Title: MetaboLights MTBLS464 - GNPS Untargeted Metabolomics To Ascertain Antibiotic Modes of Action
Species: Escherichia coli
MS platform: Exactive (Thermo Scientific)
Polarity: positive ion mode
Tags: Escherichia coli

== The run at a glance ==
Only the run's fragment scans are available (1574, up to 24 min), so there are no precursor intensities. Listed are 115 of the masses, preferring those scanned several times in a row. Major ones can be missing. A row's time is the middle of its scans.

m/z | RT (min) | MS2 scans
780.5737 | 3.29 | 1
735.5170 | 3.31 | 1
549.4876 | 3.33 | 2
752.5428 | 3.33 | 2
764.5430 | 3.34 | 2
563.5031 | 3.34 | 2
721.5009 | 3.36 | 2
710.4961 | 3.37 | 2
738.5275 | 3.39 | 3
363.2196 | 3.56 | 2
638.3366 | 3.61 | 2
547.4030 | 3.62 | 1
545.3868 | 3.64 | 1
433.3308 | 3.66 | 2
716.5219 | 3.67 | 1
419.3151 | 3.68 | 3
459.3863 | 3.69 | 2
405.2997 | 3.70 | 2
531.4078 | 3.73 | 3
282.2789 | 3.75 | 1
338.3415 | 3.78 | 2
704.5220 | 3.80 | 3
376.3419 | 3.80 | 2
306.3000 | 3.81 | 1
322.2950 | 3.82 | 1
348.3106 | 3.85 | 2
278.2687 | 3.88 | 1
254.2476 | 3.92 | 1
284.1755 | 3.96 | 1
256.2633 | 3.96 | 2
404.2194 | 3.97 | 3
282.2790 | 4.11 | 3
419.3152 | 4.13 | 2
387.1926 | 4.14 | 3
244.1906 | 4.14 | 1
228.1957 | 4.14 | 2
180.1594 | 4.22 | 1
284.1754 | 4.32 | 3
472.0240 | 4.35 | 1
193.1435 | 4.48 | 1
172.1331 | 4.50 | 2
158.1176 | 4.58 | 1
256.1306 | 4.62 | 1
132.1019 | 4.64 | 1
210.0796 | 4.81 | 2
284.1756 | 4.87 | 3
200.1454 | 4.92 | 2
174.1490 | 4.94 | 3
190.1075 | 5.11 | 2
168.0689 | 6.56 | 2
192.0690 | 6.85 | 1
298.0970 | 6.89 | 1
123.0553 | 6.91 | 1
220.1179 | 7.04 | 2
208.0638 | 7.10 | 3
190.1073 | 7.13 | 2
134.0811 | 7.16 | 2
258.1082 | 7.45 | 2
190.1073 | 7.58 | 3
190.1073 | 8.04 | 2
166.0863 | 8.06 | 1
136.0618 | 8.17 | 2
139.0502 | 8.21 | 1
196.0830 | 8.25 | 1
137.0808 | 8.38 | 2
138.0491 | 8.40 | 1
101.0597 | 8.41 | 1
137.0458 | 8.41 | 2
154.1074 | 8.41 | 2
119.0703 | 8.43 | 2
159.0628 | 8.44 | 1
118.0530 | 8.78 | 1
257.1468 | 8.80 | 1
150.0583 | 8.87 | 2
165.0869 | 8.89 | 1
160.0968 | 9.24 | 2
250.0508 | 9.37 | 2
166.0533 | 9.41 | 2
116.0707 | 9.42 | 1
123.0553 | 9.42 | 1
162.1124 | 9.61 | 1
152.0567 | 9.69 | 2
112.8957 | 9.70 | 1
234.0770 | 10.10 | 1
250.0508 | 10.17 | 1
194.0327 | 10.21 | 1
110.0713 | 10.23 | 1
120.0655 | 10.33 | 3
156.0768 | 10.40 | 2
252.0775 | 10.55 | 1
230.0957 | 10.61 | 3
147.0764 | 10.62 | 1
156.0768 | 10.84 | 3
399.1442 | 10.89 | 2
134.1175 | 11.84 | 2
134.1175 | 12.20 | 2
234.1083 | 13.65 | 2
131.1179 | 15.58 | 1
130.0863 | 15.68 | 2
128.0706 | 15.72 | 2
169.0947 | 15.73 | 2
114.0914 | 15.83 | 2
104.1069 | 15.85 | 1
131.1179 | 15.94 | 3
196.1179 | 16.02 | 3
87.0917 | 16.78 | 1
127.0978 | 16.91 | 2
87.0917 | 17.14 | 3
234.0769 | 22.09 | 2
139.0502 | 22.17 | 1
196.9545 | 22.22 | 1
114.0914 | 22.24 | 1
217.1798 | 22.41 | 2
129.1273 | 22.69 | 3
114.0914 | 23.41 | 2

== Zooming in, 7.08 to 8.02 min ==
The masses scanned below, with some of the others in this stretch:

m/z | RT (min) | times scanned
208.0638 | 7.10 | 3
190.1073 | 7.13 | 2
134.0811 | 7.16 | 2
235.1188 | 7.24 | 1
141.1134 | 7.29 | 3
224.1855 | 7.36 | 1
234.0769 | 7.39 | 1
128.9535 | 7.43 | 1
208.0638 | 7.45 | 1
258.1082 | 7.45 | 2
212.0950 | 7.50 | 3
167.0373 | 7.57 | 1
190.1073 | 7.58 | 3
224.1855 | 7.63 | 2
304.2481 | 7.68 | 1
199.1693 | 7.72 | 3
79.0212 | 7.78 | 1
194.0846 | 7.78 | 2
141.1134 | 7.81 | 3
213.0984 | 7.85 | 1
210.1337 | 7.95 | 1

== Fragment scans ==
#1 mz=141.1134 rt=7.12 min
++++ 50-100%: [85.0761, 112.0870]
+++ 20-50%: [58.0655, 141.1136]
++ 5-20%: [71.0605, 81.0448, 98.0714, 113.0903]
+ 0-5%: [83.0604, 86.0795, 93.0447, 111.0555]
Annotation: Methenamine, C6H12N4, [M+H]+, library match (level 2). SMILES C1N2CN3CN(C2)CN1C3 Regioisomers cannot be ruled out by MS2.
Annotated peaks:
  m/z 58.0655 C3H8N+ (C3H5N3 lost)
  m/z 71.0605 C3H7N2+ (C3H6N2 lost)
  m/z 85.0761 C4H9N2+ (C2H4N2 lost)
  m/z 98.0714 C4H8N3+ (C2H5N lost)
  m/z 112.0870 C5H10N3+ (CH3N lost)
  m/z 141.1136 C6H13N4+ precursor

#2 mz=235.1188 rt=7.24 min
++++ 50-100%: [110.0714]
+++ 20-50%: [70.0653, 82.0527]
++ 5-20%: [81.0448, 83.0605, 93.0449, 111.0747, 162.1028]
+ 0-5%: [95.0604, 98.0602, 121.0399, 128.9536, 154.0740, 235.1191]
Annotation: Neutral formula C11H14N4O2 ([M+H]+); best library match Cyclo(his-pro), SMILES n1c[nH]c(CC2NC(=O)C3CCCN3C2=O)c1.
Annotated peaks:
  m/z 70.0653 C4H8N+ pyrrolinium (proline/pyrrolidine immonium)
  m/z 81.0448 C4H5N2+ (piece *Cc1cnc[nH]1)
  m/z 83.0605 C4H7N2+ (piece *Cc1cnc[nH]1)
  m/z 93.0449 C5H5N2+
  m/z 95.0604 C5H7N2+
  m/z 98.0602 C5H8NO+
  m/z 110.0714 C5H8N3+ histidine immonium
  m/z 121.0399 C6H5N2O+
  m/z 162.1028 C9H12N3+ (C2H3NO2 lost)
  m/z 235.1191 C11H15N4O2+ precursor

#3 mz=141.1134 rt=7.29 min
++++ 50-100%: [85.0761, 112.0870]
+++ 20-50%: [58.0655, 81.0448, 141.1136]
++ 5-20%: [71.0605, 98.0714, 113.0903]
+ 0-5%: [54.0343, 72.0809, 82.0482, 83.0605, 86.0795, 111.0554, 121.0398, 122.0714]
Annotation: [M+H]+ of C6H12N4. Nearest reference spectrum Methenamine, C1N2CN3CN1CN(C2)C3; the fit is partial, so an isomer is as likely.
Annotated peaks:
  m/z 58.0655 C3H8N+ (C3H5N3 lost)
  m/z 71.0605 C3H7N2+ (C3H6N2 lost)
  m/z 85.0761 C4H9N2+ (C2H4N2 lost)
  m/z 98.0714 C4H8N3+ (C2H5N lost)
  m/z 112.0870 C5H10N3+ (CH3N lost)
  m/z 141.1136 C6H13N4+ precursor

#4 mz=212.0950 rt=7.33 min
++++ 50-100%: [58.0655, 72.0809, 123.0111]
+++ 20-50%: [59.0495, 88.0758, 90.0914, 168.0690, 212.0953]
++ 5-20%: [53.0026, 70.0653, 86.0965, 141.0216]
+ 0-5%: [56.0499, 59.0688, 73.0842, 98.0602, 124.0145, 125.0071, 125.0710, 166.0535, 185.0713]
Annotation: Composition C7H18NO4S+; not identified further. Estimated probability 1.00. Class: Organic sulfonic acids and derivatives.
Annotated peaks:
  m/z 53.0026 C3HO+
  m/z 58.0655 C3H8N+
  m/z 59.0495 C3H7O+
  m/z 70.0653 C4H8N+
  m/z 72.0809 C4H10N+
  m/z 86.0965 C5H12N+
  m/z 88.0758 C4H10NO+
  m/z 90.0914 C4H12NO+
  m/z 123.0111 C3H7O3S+ (C4H11NO lost)
  m/z 141.0216 C3H9O4S+ (C4H9N lost)
  m/z 168.0690 C5H14NO3S+ (C2H4O lost)
  m/z 212.0953 C7H18NO4S+ precursor

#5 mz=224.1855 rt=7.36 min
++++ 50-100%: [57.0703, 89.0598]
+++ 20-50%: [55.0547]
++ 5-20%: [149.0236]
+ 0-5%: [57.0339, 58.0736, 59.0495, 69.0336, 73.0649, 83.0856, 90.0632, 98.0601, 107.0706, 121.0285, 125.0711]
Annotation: Best structure, with high confidence: Triethylene glycol monobutyl ether, CCCCOCCOCCOCCO (C10H22O4, [M+NH4]+). Estimated probability 0.98. Class: Organooxygen compounds.
Annotated peaks:
  m/z 55.0547 C4H7+
  m/z 57.0703 C4H9+ (piece *CCCC)
  m/z 89.0598 C4H9O2+ (piece *CCOCCO)
Possible structures for C10H22O4 [M+NH4]+ (probability):
  Triethylene glycol monobutyl ether, CCCCOCCOCCOCCO, p=0.98
  not listed, p=0.02

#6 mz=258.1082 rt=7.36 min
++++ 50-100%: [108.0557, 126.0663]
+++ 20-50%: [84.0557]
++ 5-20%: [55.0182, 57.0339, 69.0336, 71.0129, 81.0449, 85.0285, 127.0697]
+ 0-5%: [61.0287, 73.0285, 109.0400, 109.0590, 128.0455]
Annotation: Likely formula C10H15N3O5 ([M+H]+, ion C10H16N3O5+). Estimated probability 0.99. Class: Organooxygen compounds.
Annotated peaks:
  m/z 55.0182 C3H3O+
  m/z 57.0339 C3H5O+
  m/z 69.0336 C4H5O+
  m/z 71.0129 C3H3O2+
  m/z 73.0285 C3H5O2+
  m/z 81.0449 C4H5N2+
  m/z 84.0557 C3H6N3+
  m/z 85.0285 C4H5O2+
  m/z 108.0557 C5H6N3+
  m/z 126.0663 C5H8N3O+
Possible structures for C10H15N3O5 [M+H]+ (probability):
  CC(=O)c1ncn(C2OC(CO)C(O)C2O)c1N (in silico), p=0.15
  CC(=O)c1c[nH]c(=N)n1C1OC(CO)C(O)C1O (in silico), p=0.03
  not listed, p=0.82

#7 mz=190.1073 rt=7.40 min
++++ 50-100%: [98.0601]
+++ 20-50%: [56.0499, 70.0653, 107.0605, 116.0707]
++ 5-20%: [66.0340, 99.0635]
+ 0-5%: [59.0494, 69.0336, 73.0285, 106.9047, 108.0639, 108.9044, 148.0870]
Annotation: Composition C8H16NO4+; not identified further. Estimated probability 1.00. Class: Carboxylic acids and derivatives.
Annotated peaks:
  m/z 56.0499 C3H6N+
  m/z 66.0340 C4H4N+
  m/z 70.0653 C4H8N+
  m/z 98.0601 C5H8NO+ (C3H8O3 lost)
  m/z 116.0707 C5H10NO2+ (C3H6O2 lost)

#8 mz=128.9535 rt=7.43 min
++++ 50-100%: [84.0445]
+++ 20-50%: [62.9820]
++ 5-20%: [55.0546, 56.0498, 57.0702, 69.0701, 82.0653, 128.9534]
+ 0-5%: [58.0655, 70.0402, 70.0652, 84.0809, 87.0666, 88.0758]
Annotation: Formula: undetermined. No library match.

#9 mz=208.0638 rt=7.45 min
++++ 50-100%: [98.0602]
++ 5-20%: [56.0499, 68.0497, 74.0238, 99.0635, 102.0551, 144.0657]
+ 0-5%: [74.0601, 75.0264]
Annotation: Likely formula C7H13NO4S ([M+H]+, ion C7H14NO4S+). Estimated probability 0.96.
Annotated peaks:
  m/z 56.0499 C3H6N+
  m/z 68.0497 C4H6N+
  m/z 74.0238 C2H4NO2+
  m/z 98.0602 C5H8NO+
  m/z 102.0551 C4H8NO2+
  m/z 144.0657 C6H10NO3+ (CH4OS lost)
Possible structures for C7H13NO4S [M+H]+ (probability):
  N-Acetylmethionine sulfoxide, CC(=O)NC(CCS(C)=O)C(=O)O, p=0.55
  not listed, p=0.45

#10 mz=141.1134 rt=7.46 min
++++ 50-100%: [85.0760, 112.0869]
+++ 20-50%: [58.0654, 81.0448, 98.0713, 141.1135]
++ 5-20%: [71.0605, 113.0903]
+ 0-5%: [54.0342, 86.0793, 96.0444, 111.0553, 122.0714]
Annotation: Level 3: C6H12N4 | [M+H]+ | Methenamine or isomer | C1N2CN3CN1CN(C2)C3. Compound class: Triazinanes.
Annotated peaks:
  m/z 58.0654 C3H8N+ (C3H5N3 lost)
  m/z 71.0605 C3H7N2+ (C3H6N2 lost)
  m/z 85.0760 C4H9N2+ (C2H4N2 lost)
  m/z 98.0713 C4H8N3+ (C2H5N lost)
  m/z 112.0869 C5H10N3+ (CH3N lost)
  m/z 141.1135 C6H13N4+ precursor

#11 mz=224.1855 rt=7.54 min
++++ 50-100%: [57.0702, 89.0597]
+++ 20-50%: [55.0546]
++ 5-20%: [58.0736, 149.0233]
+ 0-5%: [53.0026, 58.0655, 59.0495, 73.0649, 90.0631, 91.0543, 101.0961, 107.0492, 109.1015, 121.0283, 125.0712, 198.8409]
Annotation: Best structure, with high confidence: Triethylene glycol monobutyl ether, CCCCOCCOCCOCCO (C10H22O4, [M+NH4]+). Estimated probability 0.98. Class: Organooxygen compounds.
Annotated peaks:
  m/z 55.0546 C4H7+
  m/z 57.0702 C4H9+ (piece *CCCC)
  m/z 73.0649 C4H9O+ (piece *OCCCC)
  m/z 89.0597 C4H9O2+ (piece *CCOCCO)
Possible structures for C10H22O4 [M+NH4]+ (probability):
  Triethylene glycol monobutyl ether, CCCCOCCOCCOCCO, p=0.98
  not listed, p=0.02

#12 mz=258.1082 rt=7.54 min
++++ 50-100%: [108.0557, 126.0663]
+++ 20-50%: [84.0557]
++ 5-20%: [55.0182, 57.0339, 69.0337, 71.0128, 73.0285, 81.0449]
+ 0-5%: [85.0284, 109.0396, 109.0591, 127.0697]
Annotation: Likely formula C10H15N3O5 ([M+H]+, ion C10H16N3O5+). Estimated probability 0.99. Class: Organooxygen compounds.
Annotated peaks:
  m/z 55.0182 C3H3O+
  m/z 57.0339 C3H5O+
  m/z 69.0337 C4H5O+
  m/z 71.0128 C3H3O2+
  m/z 73.0285 C3H5O2+
  m/z 81.0449 C4H5N2+
  m/z 84.0557 C3H6N3+
  m/z 108.0557 C5H6N3+
  m/z 126.0663 C5H8N3O+
Possible structures for C10H15N3O5 [M+H]+ (probability):
  CC(=O)c1ncn(C2OC(CO)C(O)C2O)c1N (in silico), p=0.15
  CC(=O)c1c[nH]c(=N)n1C1OC(CO)C(O)C1O (in silico), p=0.03
  not listed, p=0.82

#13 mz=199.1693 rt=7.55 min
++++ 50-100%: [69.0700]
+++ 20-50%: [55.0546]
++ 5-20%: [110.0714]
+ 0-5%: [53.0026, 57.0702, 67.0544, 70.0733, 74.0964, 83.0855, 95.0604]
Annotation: Composition C12H23O2+; not identified further. Estimated probability 1.00.
Annotated peaks:
  m/z 55.0546 C4H7+
  m/z 69.0700 C5H9+
  m/z 83.0855 C6H11+

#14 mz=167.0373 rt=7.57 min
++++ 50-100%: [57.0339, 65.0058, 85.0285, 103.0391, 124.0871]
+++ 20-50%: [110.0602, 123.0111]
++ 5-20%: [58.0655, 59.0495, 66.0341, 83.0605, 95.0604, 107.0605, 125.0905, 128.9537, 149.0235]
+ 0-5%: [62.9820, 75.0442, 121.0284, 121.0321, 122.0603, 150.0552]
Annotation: Likely formula C5H10O4S ([M+H]+, ion C5H11O4S+). Estimated probability 0.80.
Annotated peaks:
  m/z 57.0339 C3H5O+
  m/z 59.0495 C3H7O+
  m/z 65.0058 CH5OS+
  m/z 85.0285 C4H5O2+
  m/z 103.0391 C4H7O3+ (CH4OS lost)
  m/z 121.0321 C4H9O2S+ (CH2O2 lost)
  m/z 123.0111 C3H7O3S+ (C2H4O lost)
Possible structures for C5H10O4S [M+H]+ (probability):
  2-hydroxy-4-methylsulfinylbutanoic acid, CS(=O)CCC(O)C(=O)O, p=0.16
  glyceryl monothioglycolate, O=C(CS)OCC(O)CO, p=0.06
  not listed, p=0.78

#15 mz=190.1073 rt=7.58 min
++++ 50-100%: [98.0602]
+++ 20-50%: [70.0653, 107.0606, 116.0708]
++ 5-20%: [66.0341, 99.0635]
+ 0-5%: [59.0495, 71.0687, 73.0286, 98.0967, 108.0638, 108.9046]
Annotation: Composition C8H16NO4+; not identified further. Estimated probability 1.00.
Annotated peaks:
  m/z 66.0341 C4H4N+
  m/z 70.0653 C4H8N+
  m/z 98.0602 C5H8NO+ (C3H8O3 lost)
  m/z 116.0708 C5H10NO2+ (C3H6O2 lost)

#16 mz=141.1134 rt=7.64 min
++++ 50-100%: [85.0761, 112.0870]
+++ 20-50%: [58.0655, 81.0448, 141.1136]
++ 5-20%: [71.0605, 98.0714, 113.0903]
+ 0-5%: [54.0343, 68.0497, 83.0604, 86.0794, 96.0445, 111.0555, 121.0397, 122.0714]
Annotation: Tentative: Methenamine (C6H12N4, [M+H]+), C1N2CN3CN1CN(C2)C3, or a close isomer.
Annotated peaks:
  m/z 58.0655 C3H8N+ (C3H5N3 lost)
  m/z 71.0605 C3H7N2+ (C3H6N2 lost)
  m/z 85.0761 C4H9N2+ (C2H4N2 lost)
  m/z 98.0714 C4H8N3+ (C2H5N lost)
  m/z 112.0870 C5H10N3+ (CH3N lost)
  m/z 141.1136 C6H13N4+ precursor

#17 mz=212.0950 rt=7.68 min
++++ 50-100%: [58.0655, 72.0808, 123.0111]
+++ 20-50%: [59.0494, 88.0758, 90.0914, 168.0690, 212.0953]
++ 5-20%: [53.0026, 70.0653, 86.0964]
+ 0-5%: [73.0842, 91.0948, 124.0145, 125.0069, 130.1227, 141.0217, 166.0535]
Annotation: Composition C7H18NO4S+; not identified further. Estimated probability 1.00. Class: Organic sulfonic acids and derivatives.
Annotated peaks:
  m/z 53.0026 C3HO+
  m/z 58.0655 C3H8N+
  m/z 59.0494 C3H7O+
  m/z 70.0653 C4H8N+
  m/z 72.0808 C4H10N+
  m/z 86.0964 C5H12N+
  m/z 88.0758 C4H10NO+
  m/z 90.0914 C4H12NO+
  m/z 123.0111 C3H7O3S+ (C4H11NO lost)
  m/z 166.0535 C5H12NO3S+ (C2H6O lost)
  m/z 168.0690 C5H14NO3S+ (C2H4O lost)
  m/z 212.0953 C7H18NO4S+ precursor

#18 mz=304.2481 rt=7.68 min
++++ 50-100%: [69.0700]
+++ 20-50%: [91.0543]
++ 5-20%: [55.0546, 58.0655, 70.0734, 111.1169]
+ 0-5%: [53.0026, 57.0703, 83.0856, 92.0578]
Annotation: Composition C16H34NO4+; not identified further. Estimated probability 1.00. Class: Carboxylic acids and derivatives.
Annotated peaks:
  m/z 55.0546 C4H7+
  m/z 69.0700 C5H9+
  m/z 91.0543 C7H7+
  m/z 111.1169 C8H15+

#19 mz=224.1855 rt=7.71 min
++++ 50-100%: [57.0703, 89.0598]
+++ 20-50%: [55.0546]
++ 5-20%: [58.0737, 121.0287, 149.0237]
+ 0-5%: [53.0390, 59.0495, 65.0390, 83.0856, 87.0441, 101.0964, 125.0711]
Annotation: Best structure, with high confidence: Triethylene glycol monobutyl ether, CCCCOCCOCCOCCO (C10H22O4, [M+NH4]+). Estimated probability 0.98.
Annotated peaks:
  m/z 55.0546 C4H7+
  m/z 57.0703 C4H9+ (piece *CCCC)
  m/z 89.0598 C4H9O2+ (piece *CCOCCO)
Possible structures for C10H22O4 [M+NH4]+ (probability):
  Triethylene glycol monobutyl ether, CCCCOCCOCCOCCO, p=0.98
  not listed, p=0.02

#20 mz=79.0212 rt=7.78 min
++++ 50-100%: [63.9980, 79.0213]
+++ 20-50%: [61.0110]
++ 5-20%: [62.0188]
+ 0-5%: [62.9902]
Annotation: Best structure, with high confidence: Dimethyl sulfoxide, C[S+](C)[O-] (C2H6OS, [M+H]+). Estimated probability 0.91.
Annotated peaks:
  m/z 61.0110 C2H5S+ (H2O lost)
  m/z 79.0213 C2H7OS+ precursor
Possible structures for C2H6OS [M+H]+ (probability):
  Dimethyl sulfoxide, C[S+](C)[O-], p=0.91
  not listed, p=0.09

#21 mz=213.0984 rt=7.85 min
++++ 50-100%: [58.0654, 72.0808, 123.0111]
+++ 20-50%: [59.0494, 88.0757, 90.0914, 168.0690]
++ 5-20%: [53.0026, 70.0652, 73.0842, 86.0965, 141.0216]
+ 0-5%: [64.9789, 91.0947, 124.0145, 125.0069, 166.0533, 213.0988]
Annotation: Composition C7H18NO4S+; not identified further. Estimated probability 0.96. Class: Organic sulfonic acids and derivatives. What was isolated is the M+1 isotope of that ion.

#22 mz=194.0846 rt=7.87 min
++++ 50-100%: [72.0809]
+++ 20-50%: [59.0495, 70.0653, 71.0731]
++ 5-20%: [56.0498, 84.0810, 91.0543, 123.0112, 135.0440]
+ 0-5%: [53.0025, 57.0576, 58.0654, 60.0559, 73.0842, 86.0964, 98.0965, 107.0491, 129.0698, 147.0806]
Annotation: Ion formula probably C7H16NO3S+. Estimated probability 0.85.
Annotated peaks:
  m/z 56.0498 C3H6N+
  m/z 59.0495 C3H7O+
  m/z 70.0653 C4H8N+
  m/z 72.0809 C4H10N+
  m/z 84.0810 C5H10N+
  m/z 86.0964 C5H12N+
  m/z 91.0543 C7H7+
  m/z 107.0491 C7H7O+
  m/z 123.0112 C3H7O3S+ (C4H9N lost)

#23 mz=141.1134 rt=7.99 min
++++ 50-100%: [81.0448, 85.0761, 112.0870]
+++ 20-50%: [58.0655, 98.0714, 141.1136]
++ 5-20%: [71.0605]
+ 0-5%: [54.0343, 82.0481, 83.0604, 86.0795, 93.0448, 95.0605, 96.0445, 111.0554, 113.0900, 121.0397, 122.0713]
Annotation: [M+H]+ of C6H12N4, probably Methenamine, C1N2CN3CN1CN(C2)C3. Estimated probability 0.87. Class: Diazinanes.
Annotated peaks:
  m/z 58.0655 C3H8N+ (C3H5N3 lost)
  m/z 71.0605 C3H7N2+ (C3H6N2 lost)
  m/z 81.0448 C4H5N2+ (C2H8N2 lost)
  m/z 85.0761 C4H9N2+ (C2H4N2 lost)
  m/z 98.0714 C4H8N3+ (C2H5N lost)
  m/z 112.0870 C5H10N3+ (CH3N lost)
  m/z 141.1136 C6H13N4+ precursor
Possible structures for C6H12N4 [M+H]+ (probability):
  Methenamine, C1N2CN3CN1CN(C2)C3, p=0.87
  not listed, p=0.13

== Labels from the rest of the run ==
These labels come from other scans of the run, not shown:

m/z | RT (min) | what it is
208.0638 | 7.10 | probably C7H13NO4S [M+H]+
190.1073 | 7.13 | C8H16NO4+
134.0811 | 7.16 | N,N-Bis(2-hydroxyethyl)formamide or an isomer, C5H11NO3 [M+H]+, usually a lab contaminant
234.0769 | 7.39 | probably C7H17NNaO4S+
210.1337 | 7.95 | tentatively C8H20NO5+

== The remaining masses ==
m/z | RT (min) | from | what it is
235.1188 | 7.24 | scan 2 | putatively Cyclo(his-pro), C11H14N4O2 [M+H]+
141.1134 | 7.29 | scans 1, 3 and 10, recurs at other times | putatively Methenamine, C6H12N4 [M+H]+, usually a lab contaminant (perhaps background, or a peak's tail)
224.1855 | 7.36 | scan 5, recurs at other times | Triethylene glycol monobutyl ether, C10H22O4 [M+NH4]+, usually a lab contaminant (perhaps background, or a peak's tail)
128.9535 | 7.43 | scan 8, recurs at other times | no label (perhaps background, or a peak's tail)
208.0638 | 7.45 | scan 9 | probably C7H13NO4S [M+H]+
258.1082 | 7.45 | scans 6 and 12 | probably C10H15N3O5 [M+H]+
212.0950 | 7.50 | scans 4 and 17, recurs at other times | C7H18NO4S+ (perhaps background, or a peak's tail)
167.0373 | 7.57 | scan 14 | probably C5H10O4S [M+H]+
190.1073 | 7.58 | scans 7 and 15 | C8H16NO4+
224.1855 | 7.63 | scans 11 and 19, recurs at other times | Triethylene glycol monobutyl ether, C10H22O4 [M+NH4]+, usually a lab contaminant (perhaps background, or a peak's tail)
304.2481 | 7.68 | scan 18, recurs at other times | C16H34NO4+ (perhaps background, or a peak's tail)
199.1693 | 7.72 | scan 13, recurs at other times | C12H23O2+ (perhaps background, or a peak's tail)
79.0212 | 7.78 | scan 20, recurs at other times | Dimethyl sulfoxide, C2H6OS [M+H]+, usually a lab contaminant (perhaps background, or a peak's tail)
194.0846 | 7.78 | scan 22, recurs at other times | tentatively C7H16NO3S+ (perhaps background, or a peak's tail)
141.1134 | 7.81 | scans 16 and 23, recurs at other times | likely Methenamine, C6H12N4 [M+H]+, usually a lab contaminant (perhaps background, or a peak's tail)
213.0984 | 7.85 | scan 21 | perhaps an isotope peak of C7H18NO4S+